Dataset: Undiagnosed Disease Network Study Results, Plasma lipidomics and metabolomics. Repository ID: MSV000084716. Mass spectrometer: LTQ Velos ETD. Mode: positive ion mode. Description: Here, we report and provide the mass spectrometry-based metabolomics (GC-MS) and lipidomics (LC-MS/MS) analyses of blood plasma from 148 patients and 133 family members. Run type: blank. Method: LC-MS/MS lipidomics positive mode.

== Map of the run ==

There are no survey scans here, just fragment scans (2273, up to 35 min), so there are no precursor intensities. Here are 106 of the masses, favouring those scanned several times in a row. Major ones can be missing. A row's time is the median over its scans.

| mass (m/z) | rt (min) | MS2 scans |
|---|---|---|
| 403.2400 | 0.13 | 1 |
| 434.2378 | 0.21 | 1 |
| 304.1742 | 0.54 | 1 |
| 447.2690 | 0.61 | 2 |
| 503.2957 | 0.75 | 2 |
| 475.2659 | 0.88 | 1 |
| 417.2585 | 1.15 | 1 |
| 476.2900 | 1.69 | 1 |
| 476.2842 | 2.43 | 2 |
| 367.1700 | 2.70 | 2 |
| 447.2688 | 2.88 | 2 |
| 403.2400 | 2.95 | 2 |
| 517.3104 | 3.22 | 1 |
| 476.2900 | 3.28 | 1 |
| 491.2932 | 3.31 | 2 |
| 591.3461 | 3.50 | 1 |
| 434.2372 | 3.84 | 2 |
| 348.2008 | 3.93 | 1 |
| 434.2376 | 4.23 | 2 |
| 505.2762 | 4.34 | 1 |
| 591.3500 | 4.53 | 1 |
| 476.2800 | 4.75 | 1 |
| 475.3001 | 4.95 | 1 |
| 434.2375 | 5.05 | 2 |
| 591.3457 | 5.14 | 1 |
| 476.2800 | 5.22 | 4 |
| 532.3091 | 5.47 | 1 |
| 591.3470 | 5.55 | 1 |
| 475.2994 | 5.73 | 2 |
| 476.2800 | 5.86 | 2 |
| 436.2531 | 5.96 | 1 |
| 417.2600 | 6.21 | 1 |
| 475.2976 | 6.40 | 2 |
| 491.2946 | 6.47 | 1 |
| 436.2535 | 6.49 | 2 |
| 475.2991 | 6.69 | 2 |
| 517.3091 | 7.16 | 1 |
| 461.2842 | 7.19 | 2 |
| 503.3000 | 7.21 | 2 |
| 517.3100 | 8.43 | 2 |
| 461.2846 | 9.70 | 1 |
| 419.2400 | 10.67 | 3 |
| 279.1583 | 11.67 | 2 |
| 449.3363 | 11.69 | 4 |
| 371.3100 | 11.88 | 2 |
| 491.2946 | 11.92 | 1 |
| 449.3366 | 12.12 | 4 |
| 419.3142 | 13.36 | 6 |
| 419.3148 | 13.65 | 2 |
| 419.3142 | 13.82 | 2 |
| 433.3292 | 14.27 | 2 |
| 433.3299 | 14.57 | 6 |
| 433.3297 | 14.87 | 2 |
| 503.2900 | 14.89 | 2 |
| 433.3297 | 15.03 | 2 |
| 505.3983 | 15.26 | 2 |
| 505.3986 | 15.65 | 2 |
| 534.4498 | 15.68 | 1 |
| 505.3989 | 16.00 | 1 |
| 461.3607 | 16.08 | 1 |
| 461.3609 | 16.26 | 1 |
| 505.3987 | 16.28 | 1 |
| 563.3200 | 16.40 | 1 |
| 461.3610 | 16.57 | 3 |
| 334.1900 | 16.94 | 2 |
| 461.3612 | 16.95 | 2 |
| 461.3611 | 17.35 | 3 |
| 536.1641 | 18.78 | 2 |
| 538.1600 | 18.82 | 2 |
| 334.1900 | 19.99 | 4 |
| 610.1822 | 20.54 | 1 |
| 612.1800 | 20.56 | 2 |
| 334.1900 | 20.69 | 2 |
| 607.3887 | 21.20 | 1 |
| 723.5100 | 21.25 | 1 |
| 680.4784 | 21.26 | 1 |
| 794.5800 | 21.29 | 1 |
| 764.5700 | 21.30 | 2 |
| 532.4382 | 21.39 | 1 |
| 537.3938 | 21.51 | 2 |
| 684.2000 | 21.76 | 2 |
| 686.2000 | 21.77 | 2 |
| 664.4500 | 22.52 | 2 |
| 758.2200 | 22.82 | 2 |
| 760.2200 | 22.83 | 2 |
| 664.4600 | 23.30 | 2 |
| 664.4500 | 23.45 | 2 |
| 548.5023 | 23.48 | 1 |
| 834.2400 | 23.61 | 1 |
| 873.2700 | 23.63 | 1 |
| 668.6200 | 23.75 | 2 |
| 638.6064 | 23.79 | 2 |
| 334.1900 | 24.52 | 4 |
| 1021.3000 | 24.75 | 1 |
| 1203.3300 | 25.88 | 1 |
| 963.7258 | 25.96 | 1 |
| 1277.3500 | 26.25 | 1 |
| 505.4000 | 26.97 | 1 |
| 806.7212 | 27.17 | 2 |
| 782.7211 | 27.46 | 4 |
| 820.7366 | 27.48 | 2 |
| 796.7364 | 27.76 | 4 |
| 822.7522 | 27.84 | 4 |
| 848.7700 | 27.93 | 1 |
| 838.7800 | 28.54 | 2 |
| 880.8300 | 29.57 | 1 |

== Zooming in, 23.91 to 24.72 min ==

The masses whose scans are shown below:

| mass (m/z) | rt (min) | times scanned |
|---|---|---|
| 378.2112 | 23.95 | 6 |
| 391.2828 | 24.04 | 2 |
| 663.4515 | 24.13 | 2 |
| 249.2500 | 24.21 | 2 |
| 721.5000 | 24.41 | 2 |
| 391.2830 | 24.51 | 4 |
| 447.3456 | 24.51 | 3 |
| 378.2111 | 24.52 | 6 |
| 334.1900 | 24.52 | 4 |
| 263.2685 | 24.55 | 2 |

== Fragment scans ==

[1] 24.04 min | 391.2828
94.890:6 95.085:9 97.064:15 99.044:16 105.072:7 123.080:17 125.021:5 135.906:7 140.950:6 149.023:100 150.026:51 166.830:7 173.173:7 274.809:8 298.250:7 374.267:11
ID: [M+H]+ of C24H38O4; a weak lead is Dioctyl Phthalate, CCCCCCCCOC(=O)c1ccccc1C(=O)OCCCCCCCC or something close to it. Estimated probability 0.60.
Fragment ions: 149.023 C8H5O3+ | 123.080 C8H11O+ | 99.044 C5H7O2+ | 97.064 C6H9O+ | 95.085 C7H11+

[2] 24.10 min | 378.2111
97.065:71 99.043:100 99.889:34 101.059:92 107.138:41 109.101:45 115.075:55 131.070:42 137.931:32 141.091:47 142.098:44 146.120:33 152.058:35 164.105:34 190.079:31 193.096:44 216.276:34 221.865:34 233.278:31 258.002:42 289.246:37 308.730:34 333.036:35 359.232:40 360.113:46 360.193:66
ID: Tentative composition C17H32NO8+. A better scan would help confirm this.

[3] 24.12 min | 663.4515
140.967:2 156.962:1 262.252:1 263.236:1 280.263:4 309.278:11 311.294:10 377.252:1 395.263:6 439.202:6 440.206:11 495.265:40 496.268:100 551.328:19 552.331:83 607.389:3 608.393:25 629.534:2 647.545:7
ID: Likely Tris(2,4-di-tert-butylphenyl)phosphate, CC(C)(C)c1ccc(OP(=O)(Oc2ccc(C(C)(C)C)cc2C(C)(C)C)Oc2ccc(C(C)(C)C)cc2C(C)(C)C)c(C(C)(C)C)c1 (C42H63O4P, [M+H]+). Some main peaks are unassigned, so the spectrum may be mixed.

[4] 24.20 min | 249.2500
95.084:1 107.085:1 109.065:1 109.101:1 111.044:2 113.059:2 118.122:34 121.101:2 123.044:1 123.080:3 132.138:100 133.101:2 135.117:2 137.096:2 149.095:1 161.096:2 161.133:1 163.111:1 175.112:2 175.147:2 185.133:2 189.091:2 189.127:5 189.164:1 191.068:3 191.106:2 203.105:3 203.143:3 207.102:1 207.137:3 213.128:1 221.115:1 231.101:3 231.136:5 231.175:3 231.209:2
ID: No annotation.

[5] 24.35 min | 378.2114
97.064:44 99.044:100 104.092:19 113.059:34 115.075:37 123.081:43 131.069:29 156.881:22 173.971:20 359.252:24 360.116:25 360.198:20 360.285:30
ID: Tentative composition C17H32NO8+. Estimated probability 0.79.
Fragment ions: 131.069 C6H11O3+ | 123.081 C8H11O+ | 115.075 C6H11O2+ | 113.059 C6H9O2+ | 99.044 C5H7O2+ | 97.064 C6H9O+

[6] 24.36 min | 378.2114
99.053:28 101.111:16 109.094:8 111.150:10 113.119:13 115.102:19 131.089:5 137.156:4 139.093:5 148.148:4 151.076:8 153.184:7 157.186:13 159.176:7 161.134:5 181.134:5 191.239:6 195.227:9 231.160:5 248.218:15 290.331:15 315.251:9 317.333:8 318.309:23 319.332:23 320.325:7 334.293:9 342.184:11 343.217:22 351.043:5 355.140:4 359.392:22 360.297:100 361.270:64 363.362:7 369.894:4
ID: Tentative composition C17H32NO8+. A better scan would help confirm this.

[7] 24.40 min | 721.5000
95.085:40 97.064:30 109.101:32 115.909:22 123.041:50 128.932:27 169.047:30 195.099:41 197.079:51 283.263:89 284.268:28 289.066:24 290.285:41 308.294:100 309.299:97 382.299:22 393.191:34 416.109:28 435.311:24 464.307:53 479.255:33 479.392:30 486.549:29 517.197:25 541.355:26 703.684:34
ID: Low-mass fragments fit 109.101 C8H13+, 97.064 C6H9O+, 95.085 C7H11+.

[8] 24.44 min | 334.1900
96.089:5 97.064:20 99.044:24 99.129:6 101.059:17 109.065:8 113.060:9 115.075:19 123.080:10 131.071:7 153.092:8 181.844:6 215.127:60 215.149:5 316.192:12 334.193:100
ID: Low-mass fragments fit 123.080 C8H11O+, 115.075 C6H11O2+, 113.060 C6H9O2+, 109.065 C7H9O+, 101.059 C5H9O2+, 99.044 C5H7O2+, 97.064 C6H9O+.

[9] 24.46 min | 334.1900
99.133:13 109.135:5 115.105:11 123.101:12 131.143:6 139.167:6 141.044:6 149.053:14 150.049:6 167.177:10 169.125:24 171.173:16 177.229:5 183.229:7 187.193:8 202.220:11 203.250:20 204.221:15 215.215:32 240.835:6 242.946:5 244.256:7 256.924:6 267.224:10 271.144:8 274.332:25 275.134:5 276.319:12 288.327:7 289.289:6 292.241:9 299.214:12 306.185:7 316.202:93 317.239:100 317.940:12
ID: Low-mass fragments fit 141.044 C9H5N2+, 131.143 C8H19O+.

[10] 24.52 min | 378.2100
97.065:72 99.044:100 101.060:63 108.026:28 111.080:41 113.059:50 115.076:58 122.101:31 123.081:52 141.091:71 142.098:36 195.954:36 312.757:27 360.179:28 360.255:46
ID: Tentative composition C17H32NO8+. A better scan would help confirm this. Estimated probability 0.66.
Fragment ions: 141.091 C8H13O2+ | 123.081 C8H11O+ | 115.076 C6H11O2+ | 113.059 C6H9O2+ | 111.080 C7H11O+ | 101.060 C5H9O2+ | 99.044 C5H7O2+ | 97.065 C6H9O+

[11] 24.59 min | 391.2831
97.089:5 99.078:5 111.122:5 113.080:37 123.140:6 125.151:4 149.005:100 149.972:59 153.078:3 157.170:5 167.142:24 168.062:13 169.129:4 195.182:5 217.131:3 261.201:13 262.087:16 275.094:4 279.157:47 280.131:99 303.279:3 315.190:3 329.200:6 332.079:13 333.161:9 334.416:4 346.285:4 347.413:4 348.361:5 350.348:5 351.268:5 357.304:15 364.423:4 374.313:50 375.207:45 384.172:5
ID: Tentative composition C24H39O4+. Some main peaks are unassigned, so the spectrum may be mixed.

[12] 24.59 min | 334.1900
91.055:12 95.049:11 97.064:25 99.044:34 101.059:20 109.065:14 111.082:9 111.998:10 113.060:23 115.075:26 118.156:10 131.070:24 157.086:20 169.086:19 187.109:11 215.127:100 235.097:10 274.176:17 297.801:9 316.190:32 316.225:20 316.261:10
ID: Low-mass fragments fit 157.086 C8H13O3+, 131.070 C6H11O3+, 113.060 C6H9O2+, 109.065 C7H9O+, 101.059 C5H9O2+, 99.044 C5H7O2+, 97.064 C6H9O+, 95.049 C6H7O+.

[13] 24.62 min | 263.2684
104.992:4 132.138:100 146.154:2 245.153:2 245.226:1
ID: Tentative composition C14H35N2O2+. Estimated probability 0.74.
Fragment ions: 132.138 C7H18NO+ (loss of C7H17NO)

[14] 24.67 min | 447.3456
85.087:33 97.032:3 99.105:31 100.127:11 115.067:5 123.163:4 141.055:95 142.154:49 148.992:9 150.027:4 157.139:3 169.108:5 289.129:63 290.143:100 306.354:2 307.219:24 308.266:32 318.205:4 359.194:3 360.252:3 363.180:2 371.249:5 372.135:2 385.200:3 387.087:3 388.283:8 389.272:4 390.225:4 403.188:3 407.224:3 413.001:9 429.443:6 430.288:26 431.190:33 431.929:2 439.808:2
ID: Tentative composition C28H47O4+. Some main peaks are unassigned, so the spectrum may be mixed.

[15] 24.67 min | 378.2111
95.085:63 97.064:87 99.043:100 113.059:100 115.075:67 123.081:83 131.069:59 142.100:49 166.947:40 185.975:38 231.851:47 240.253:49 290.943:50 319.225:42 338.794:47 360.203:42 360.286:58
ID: Tentative composition C17H32NO8+. A better scan would help confirm this. Estimated probability 0.79.
Fragment ions: 131.069 C6H11O3+ | 123.081 C8H11O+ | 115.075 C6H11O2+ | 113.059 C6H9O2+ | 99.043 C5H7O2+ | 97.064 C6H9O+ | 95.085 C7H11+

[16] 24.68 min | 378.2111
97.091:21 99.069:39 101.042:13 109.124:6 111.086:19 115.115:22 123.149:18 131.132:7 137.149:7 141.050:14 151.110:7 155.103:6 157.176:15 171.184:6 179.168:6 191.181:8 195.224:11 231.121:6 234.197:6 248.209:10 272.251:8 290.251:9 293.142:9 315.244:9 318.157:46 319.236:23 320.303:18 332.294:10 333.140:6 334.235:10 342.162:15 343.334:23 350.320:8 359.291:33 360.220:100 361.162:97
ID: Tentative composition C17H32NO8+. A better scan would help confirm this.

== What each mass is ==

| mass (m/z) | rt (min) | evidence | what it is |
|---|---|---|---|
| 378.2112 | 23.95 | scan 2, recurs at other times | tentatively C17H32NO8+ (perhaps background, or a peak's tail) |
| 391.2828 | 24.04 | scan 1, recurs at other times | tentatively Dioctyl Phthalate or an isomer, C24H38O4 [M+H]+, usually a lab contaminant (perhaps background, or a peak's tail) |
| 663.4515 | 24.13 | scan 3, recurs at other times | likely Tris(2,4-di-tert-butylphenyl)phosphate, C42H63O4P [M+H]+ (the spectrum may be mixed), usually a lab contaminant (perhaps background, or a peak's tail) |
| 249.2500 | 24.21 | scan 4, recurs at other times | unlabelled (perhaps background, or a peak's tail) |
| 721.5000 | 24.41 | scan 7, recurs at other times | unlabelled (perhaps background, or a peak's tail) |
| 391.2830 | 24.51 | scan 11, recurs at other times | tentatively C24H39O4+ (the spectrum may be mixed) (perhaps background, or a peak's tail) |
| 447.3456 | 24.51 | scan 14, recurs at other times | tentatively C28H47O4+ (the spectrum may be mixed) (perhaps background, or a peak's tail) |
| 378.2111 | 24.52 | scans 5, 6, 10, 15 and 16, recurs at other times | tentatively C17H32NO8+ (perhaps background, or a peak's tail) |
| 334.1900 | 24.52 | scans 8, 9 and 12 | unlabelled |
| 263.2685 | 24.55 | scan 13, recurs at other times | tentatively C14H35N2O2+ (perhaps background, or a peak's tail) |